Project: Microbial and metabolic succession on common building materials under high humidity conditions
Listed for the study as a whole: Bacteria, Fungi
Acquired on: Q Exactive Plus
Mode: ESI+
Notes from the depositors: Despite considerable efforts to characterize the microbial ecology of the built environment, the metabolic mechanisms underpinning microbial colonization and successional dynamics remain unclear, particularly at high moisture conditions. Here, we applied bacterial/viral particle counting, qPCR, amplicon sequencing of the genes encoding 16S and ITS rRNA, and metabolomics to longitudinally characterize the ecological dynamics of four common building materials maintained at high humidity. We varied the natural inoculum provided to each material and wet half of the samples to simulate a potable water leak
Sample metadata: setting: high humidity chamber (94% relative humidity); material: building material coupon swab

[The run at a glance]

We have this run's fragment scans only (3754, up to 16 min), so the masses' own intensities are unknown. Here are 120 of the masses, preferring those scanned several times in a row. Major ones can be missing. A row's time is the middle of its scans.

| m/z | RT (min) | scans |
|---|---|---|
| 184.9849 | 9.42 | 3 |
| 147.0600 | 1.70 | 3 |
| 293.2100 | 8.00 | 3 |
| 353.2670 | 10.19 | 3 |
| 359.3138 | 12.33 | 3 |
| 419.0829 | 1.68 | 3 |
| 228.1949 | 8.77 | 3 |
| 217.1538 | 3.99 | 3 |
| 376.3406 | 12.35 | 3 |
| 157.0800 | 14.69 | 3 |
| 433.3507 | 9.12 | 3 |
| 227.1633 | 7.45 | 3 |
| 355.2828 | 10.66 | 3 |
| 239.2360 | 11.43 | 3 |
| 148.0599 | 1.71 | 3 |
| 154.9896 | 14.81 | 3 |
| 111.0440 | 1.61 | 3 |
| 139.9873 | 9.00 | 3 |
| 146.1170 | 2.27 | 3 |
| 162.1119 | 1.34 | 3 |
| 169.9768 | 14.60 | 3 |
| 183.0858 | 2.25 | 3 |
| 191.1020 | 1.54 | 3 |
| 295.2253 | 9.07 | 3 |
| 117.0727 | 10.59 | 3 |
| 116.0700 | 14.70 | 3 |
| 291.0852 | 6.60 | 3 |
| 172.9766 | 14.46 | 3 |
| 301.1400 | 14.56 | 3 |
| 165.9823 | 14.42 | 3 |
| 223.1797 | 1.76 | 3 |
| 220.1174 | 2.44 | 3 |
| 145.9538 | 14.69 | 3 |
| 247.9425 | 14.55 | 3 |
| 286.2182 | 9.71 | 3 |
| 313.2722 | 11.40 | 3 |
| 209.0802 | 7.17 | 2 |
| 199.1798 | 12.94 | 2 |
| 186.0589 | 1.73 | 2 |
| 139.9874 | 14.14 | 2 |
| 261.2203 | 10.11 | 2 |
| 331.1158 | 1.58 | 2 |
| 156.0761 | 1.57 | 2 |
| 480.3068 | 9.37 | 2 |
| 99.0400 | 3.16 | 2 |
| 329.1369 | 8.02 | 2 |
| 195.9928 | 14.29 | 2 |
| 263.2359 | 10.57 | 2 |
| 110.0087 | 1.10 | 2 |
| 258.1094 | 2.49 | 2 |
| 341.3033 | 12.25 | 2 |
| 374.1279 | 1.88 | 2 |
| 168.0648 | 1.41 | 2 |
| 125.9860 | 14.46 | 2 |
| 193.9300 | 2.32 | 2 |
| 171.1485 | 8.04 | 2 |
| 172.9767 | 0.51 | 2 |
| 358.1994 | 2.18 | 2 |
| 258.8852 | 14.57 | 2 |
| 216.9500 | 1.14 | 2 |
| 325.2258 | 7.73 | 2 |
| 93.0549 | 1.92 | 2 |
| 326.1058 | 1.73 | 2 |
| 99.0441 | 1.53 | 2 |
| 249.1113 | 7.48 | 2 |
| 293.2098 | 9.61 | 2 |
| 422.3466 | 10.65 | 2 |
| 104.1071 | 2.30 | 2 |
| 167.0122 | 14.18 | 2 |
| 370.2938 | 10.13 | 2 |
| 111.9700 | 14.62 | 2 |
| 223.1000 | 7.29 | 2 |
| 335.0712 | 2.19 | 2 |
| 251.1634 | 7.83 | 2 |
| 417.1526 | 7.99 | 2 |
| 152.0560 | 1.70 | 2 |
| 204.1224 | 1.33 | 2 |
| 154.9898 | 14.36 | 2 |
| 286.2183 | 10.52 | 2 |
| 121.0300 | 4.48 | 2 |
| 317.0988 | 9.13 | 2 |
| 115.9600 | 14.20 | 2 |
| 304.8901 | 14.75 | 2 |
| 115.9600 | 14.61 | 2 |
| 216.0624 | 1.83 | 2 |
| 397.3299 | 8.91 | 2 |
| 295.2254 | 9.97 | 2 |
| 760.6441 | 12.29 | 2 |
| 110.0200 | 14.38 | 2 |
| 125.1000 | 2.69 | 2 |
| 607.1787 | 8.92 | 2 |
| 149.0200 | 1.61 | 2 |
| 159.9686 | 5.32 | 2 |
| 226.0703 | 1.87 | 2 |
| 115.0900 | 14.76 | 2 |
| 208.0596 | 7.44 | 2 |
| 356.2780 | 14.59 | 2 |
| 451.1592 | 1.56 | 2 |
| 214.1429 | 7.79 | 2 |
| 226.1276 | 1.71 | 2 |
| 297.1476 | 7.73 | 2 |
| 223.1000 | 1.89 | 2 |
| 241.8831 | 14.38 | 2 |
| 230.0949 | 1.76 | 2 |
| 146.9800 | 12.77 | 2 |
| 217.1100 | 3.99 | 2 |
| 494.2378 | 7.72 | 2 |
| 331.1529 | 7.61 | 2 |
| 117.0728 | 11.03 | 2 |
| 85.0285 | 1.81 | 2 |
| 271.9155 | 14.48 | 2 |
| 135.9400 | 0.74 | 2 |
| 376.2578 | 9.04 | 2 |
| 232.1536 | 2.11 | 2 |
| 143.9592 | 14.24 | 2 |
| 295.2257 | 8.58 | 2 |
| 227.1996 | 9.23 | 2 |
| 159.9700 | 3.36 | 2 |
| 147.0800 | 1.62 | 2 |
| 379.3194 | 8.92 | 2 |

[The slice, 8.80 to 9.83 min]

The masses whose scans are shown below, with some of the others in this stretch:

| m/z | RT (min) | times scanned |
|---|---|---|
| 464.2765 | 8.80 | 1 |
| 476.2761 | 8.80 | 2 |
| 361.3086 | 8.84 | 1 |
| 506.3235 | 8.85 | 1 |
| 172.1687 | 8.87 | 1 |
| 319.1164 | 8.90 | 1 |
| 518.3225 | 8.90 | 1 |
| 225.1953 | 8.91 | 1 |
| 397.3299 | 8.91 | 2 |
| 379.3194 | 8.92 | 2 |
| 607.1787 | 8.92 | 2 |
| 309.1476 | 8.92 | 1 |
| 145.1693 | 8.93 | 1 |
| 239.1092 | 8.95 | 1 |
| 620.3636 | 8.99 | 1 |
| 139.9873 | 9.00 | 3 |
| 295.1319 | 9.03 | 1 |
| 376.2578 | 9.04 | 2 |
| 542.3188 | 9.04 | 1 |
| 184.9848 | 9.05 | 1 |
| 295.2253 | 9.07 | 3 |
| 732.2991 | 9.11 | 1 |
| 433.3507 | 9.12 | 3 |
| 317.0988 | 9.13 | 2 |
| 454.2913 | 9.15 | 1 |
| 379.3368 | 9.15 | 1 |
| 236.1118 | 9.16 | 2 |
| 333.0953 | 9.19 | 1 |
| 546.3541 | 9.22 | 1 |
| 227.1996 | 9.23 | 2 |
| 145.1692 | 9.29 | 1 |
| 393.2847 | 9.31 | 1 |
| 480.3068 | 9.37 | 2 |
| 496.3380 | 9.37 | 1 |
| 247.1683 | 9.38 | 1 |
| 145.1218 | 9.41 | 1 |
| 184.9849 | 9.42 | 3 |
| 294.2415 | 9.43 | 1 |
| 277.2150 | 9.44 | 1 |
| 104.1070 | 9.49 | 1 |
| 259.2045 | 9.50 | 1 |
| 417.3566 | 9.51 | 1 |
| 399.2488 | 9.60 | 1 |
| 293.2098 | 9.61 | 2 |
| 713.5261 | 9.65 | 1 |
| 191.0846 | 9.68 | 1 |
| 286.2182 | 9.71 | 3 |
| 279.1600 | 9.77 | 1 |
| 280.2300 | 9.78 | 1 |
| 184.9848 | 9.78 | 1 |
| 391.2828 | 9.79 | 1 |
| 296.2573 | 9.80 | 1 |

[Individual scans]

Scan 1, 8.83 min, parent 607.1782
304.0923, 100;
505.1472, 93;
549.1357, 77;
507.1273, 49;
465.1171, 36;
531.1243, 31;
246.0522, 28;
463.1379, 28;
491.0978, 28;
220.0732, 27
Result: The ion is C32H31O12+. (p = 0.98). Class: Naphthopyrans.
Assigned peaks: 549.1357 = C29H25O11+; 507.1273 = C27H23O10+; 505.1472 = C28H25O9+; 491.0978 = C26H19O10+; 465.1171 = C25H21O9+; 463.1379 = C26H23O8+; 304.0923 = C16H16O6+•; 246.0522 = C13H10O5+•; 220.0732 = C12H12O4+•

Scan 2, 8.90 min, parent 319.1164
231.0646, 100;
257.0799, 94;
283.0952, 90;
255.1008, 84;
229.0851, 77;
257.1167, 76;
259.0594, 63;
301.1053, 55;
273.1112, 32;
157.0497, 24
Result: Likely formula C17H18O6 ([M+H]+, ion C17H19O6+). (p = 0.97). Class: Naphthopyrans.
Assigned peaks: 301.1053 = C17H17O5+; 283.0952 = C17H15O4+; 273.1112 = C16H17O4+; 259.0594 = C14H11O5+; 257.1167 = C16H17O3+; 257.0799 = C15H13O4+; 255.1008 = C16H15O3+; 231.0646 = C13H11O4+; 229.0851 = C14H13O3+; 157.0497 = C7H9O4+
Ranked candidates for C17H18O6 [M+H]+: COc1cc(O)c2c(O)c3c(cc2c1)CC(CC(C)O)OC3=O (in silico) 15%; not listed 85%

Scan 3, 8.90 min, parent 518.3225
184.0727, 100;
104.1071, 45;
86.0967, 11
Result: lysophosphatidylcholine; LPC 18:3; C26H48NO7P; [M+H]+.
Assigned peaks: 184.0727 = C5H15NO4P+; 104.1071 = C5H14NO+; 86.0967 = C5H12N+

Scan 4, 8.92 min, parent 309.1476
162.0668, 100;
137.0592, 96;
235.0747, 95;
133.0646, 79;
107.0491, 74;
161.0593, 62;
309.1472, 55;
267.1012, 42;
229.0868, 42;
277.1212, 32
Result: The ion is C20H21O3+. (p = 0.98).
Assigned peaks: 309.1472 = precursor; 277.1212 = C19H17O2+; 267.1012 = C17H15O3+; 235.0747 = C16H11O2+; 229.0868 = C14H13O3+; 162.0668 = C10H10O2+•; 161.0593 = C10H9O2+; 137.0592 = C8H9O2+; 133.0646 = C9H9O+; 107.0491 = C7H7O+

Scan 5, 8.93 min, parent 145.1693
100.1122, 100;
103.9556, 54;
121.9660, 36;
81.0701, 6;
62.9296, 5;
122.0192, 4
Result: Likely formula C8H20N2 ([M+H]+, ion C8H21N2+). (p = 0.95). Class: Organonitrogen compounds.
Assigned peaks: 100.1122 = C6H14N+
Ranked candidates for C8H20N2 [M+H]+: N,N'-diethylbutane-1,4-diamine, CCNCCCCNCC 19%; not listed 81%

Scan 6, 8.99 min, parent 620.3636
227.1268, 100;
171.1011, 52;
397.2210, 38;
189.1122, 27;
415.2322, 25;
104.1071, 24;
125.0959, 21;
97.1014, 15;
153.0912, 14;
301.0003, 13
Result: The ion is C30H54NO12+. (p = 0.99).
Assigned peaks: 415.2322 = C21H35O8+; 397.2210 = C21H33O7+; 227.1268 = C12H19O4+; 189.1122 = C9H17O4+; 171.1011 = C9H15O3+; 153.0912 = C9H13O2+; 125.0959 = C8H13O+; 97.1014 = C7H13+

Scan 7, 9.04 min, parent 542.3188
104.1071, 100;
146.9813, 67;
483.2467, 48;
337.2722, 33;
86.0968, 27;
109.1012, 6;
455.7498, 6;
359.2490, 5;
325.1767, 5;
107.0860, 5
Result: Likely formula C26H50NO7P ([M+Na]+, ion C26H50NNaO7P+). (p = 0.97). Class: Glycerophospholipids.
Assigned peaks: 483.2467 = C23H41NaO7P+; 325.1767 = C14H30O6P+; 146.9813 = C2H5NaO4P+; 109.1012 = C8H13+; 107.0860 = C8H11+; 104.1071 = C5H14NO+; 86.0968 = C5H12N+

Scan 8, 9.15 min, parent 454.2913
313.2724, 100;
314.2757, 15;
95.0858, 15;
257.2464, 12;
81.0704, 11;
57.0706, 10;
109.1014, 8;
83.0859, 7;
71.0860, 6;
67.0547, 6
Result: Lipid: LPE 16:0 (C21H44NO7P, [M+H]+).
Assigned peaks: 313.2724 = C19H37O3+; 257.2464 = C16H33O2+; 109.1014 = C8H13+; 95.0858 = C7H11+; 83.0859 = C6H11+; 81.0704 = C6H9+; 71.0860 = C5H11+; 67.0547 = C5H7+; 57.0706 = C4H9+

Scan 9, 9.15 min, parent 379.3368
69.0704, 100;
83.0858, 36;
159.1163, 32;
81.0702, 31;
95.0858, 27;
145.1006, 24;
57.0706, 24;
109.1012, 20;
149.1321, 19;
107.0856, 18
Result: The ion is C28H43+. (p = 1.00). Class: Steroids and steroid derivatives.
Assigned peaks: 159.1163 = C12H15+; 149.1321 = C11H17+; 145.1006 = C11H13+; 109.1012 = C8H13+; 107.0856 = C8H11+; 95.0858 = C7H11+; 83.0858 = C6H11+; 81.0702 = C6H9+; 69.0704 = C5H9+; 57.0706 = C4H9+
Ranked candidates: Ergosterol, CC(C)C(C)C=CC(C)C1CCC2C3=CC=C4CC(O)CCC4(C)C3CCC21C as [M+H-H2O]+ 26%; CC(C)C(C)C=CC(C)C1CCC2C3C(O)C=C4CC(O)CCC4(C)C3CCC12C as [M+H-2H2O]+ 8%; CC1=C(C=CC2=CCCC3(C)C2CCC3C(C)C=CC(C)C(C)C)CC(O)CC1 as [M+H-H2O]+ 4%; ergosta-7,22-diene-3beta,6beta-diol, CC(C)C(C)C=CC(C)C1CCC2C3=CC(O)C4CC(O)CCC4(C)C3CCC21C as [M+H-2H2O]+ 3%; not listed 59%

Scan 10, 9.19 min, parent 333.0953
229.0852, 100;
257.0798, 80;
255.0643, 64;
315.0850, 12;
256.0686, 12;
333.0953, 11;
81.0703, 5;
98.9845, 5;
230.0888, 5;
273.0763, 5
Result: Likely formula C17H16O7 ([M+H]+, ion C17H17O7+). (p = 0.94).
Assigned peaks: 333.0953 = precursor; 315.0850 = C17H15O6+; 273.0763 = C15H13O5+; 257.0798 = C15H13O4+; 255.0643 = C15H11O4+; 229.0852 = C14H13O3+; 81.0703 = C6H9+

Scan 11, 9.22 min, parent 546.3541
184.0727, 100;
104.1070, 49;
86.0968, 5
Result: Level 3: LPC 20:3 | C28H52NO7P | [M+H]+. Double-bond position and branching are not determined.
Assigned peaks: 184.0727 = C5H15NO4P+; 104.1070 = C5H14NO+; 86.0968 = C5H12N+

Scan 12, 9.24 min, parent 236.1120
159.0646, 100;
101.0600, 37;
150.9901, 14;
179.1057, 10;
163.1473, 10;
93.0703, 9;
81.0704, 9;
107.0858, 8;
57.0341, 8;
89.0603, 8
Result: Likely formula C9H14O6 ([M+NH4]+, ion C9H18NO6+). (p = 0.93).
Assigned peaks: 159.0646 = C7H11O4+; 107.0858 = C8H11+; 101.0600 = C5H9O2+; 93.0703 = C7H9+; 89.0603 = C4H9O2+; 81.0704 = C6H9+; 57.0341 = C3H5O+
Ranked candidates for C9H14O6 [M+NH4]+: triacetin, CC(=O)OCC(COC(C)=O)OC(C)=O 24%; 1,1-diacetyloxypropan-2-yl acetate, CC(=O)OC(C)C(OC(C)=O)OC(C)=O 24%; not listed 52%

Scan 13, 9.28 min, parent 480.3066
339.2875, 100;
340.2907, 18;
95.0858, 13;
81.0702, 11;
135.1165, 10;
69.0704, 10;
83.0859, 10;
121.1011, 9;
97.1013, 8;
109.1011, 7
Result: LPE 18:1, C23H46NO7P, [M+H]+; lysophosphatidylethanolamine by its class-specific fragments.
Assigned peaks: 339.2875 = C21H39O3+; 135.1165 = C10H15+; 121.1011 = C9H13+; 109.1011 = C8H13+; 97.1013 = C7H13+; 95.0858 = C7H11+; 83.0859 = C6H11+; 81.0702 = C6H9+; 69.0704 = C5H9+

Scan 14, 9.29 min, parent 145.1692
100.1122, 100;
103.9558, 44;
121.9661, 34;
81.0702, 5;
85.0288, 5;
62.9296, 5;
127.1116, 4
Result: Likely formula C8H20N2 ([M+H]+, ion C8H21N2+). (p = 0.94). Class: Organonitrogen compounds.
Assigned peaks: 100.1122 = C6H14N+
Ranked candidates for C8H20N2 [M+H]+: N,N'-diethylbutane-1,4-diamine, CCNCCCCNCC 19%; not listed 81%

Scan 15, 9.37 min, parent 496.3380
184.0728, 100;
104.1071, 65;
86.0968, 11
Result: lysophosphatidylcholine; LPC 16:0; C24H50NO7P; [M+H]+.
Assigned peaks: 184.0728 = C5H15NO4P+; 104.1071 = C5H14NO+; 86.0968 = C5H12N+

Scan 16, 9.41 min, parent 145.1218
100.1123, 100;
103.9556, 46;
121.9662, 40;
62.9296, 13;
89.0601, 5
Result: Likely formula C8H16O2 ([M+H]+, ion C8H17O2+). Some main peaks are unassigned, so the spectrum may be mixed.

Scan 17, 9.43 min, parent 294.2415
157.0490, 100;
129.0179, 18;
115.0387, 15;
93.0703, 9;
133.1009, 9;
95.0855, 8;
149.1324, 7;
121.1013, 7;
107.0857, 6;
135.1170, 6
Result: Best ion formula, uncertain: C18H32NO2+. Another ion of the same compound would help confirm this. Some main peaks are unassigned, so the spectrum may be mixed.

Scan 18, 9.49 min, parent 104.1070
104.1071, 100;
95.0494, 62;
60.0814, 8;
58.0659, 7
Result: Best ion formula, uncertain: C5H14NO+.

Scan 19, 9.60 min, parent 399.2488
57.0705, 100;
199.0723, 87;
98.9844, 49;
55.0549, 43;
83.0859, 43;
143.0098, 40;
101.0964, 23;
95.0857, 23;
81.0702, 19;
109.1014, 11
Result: [M+H]+ of C18H39O7P. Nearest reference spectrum Tri(butoxyethyl)phosphate, CCCCOCCOP(=O)(OCCOCCCC)OCCOCCCC; the fit is partial, so an isomer is as likely. Belongs to Organic phosphoric acids and derivatives.
Assigned peaks: 199.0723 = C6H16O5P+; 143.0098 = C2H8O5P+; 101.0964 = C6H13O+; 98.9844 = H4O4P+; 83.0859 = C6H11+; 57.0705 = C4H9+; 55.0549 = C4H7+

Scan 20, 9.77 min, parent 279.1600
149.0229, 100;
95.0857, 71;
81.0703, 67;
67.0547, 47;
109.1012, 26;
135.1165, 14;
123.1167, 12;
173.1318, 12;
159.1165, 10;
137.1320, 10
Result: Likely formula C16H22O4 ([M+H]+, ion C16H23O4+). (p = 0.98).
Assigned peaks: 173.1318 = C13H17+; 159.1165 = C12H15+; 149.0229 = C8H5O3+; 137.1320 = C10H17+; 135.1165 = C10H15+; 123.1167 = C9H15+; 109.1012 = C8H13+; 95.0857 = C7H11+; 81.0703 = C6H9+; 67.0547 = C5H7+

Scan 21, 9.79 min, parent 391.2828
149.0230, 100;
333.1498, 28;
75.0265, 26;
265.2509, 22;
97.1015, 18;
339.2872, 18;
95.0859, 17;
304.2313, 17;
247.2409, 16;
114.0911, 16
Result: The ion is C24H39O4+. (p = 0.98).
Assigned peaks: 247.2409 = C18H31+; 149.0230 = C8H5O3+; 97.1015 = C7H13+; 95.0859 = C7H11+

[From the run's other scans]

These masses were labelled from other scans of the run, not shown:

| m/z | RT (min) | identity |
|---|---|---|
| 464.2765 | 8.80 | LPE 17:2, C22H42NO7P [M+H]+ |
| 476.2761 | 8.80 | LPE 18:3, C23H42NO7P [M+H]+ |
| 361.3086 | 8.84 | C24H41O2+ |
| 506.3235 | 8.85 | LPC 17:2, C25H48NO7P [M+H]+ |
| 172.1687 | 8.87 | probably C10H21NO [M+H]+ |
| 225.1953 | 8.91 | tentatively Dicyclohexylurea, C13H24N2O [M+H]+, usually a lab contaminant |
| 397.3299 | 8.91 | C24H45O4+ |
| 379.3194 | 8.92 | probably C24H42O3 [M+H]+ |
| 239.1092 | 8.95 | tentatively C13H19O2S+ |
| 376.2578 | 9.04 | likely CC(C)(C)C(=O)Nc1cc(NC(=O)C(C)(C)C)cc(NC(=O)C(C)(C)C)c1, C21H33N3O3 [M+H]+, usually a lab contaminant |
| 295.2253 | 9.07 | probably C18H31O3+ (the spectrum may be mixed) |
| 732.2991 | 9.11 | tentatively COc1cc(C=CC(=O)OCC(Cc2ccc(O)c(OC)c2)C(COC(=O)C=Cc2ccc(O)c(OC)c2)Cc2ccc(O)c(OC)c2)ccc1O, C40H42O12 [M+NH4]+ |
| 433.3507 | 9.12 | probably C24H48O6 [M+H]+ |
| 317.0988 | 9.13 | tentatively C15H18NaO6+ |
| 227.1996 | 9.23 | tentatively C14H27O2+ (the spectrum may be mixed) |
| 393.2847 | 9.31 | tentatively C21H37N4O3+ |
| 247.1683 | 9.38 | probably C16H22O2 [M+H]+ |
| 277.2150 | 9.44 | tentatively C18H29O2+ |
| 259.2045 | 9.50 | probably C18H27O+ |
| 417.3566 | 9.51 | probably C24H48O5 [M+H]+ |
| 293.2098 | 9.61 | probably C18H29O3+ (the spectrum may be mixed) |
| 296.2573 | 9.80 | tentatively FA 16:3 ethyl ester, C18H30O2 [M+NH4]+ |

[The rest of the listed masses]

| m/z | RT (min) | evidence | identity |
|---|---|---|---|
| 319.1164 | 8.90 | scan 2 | probably C17H18O6 [M+H]+ |
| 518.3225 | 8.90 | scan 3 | LPC 18:3, C26H48NO7P [M+H]+ |
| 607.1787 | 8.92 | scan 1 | C32H31O12+ |
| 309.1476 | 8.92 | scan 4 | C20H21O3+ |
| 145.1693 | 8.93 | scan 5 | probably C8H20N2 [M+H]+ |
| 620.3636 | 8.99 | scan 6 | C30H54NO12+ |
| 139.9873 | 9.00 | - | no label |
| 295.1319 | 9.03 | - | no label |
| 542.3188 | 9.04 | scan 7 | probably C26H50NO7P [M+Na]+ |
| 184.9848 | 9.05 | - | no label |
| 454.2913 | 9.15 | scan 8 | LPE 16:0, C21H44NO7P [M+H]+ |
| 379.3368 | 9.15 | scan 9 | C28H43+ |
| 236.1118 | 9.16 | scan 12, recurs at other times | probably C9H14O6 [M+NH4]+ (perhaps background, or a peak's tail) |
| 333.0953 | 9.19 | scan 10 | probably C17H16O7 [M+H]+ |
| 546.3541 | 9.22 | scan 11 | LPC 20:3, C28H52NO7P [M+H]+ |
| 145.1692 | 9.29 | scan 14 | probably C8H20N2 [M+H]+ |
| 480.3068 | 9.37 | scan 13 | LPE 18:1, C23H46NO7P [M+H]+ |
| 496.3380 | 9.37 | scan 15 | LPC 16:0, C24H50NO7P [M+H]+ |
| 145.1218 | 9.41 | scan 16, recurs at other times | probably C8H16O2 [M+H]+ (the spectrum may be mixed) (perhaps background, or a peak's tail) |
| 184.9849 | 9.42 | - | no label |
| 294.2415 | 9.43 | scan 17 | tentatively C18H32NO2+ (the spectrum may be mixed) |
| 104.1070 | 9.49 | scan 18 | tentatively C5H14NO+ |
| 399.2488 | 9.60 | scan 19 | tentatively Tri(butoxyethyl)phosphate or an isomer, C18H39O7P [M+H]+, usually a lab contaminant |
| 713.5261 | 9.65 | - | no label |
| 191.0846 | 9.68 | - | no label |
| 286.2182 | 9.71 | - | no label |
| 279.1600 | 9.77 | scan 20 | probably C16H22O4 [M+H]+ |
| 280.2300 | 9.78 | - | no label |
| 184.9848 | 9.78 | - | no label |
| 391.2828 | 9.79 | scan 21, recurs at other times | C24H39O4+ (perhaps background, or a peak's tail) |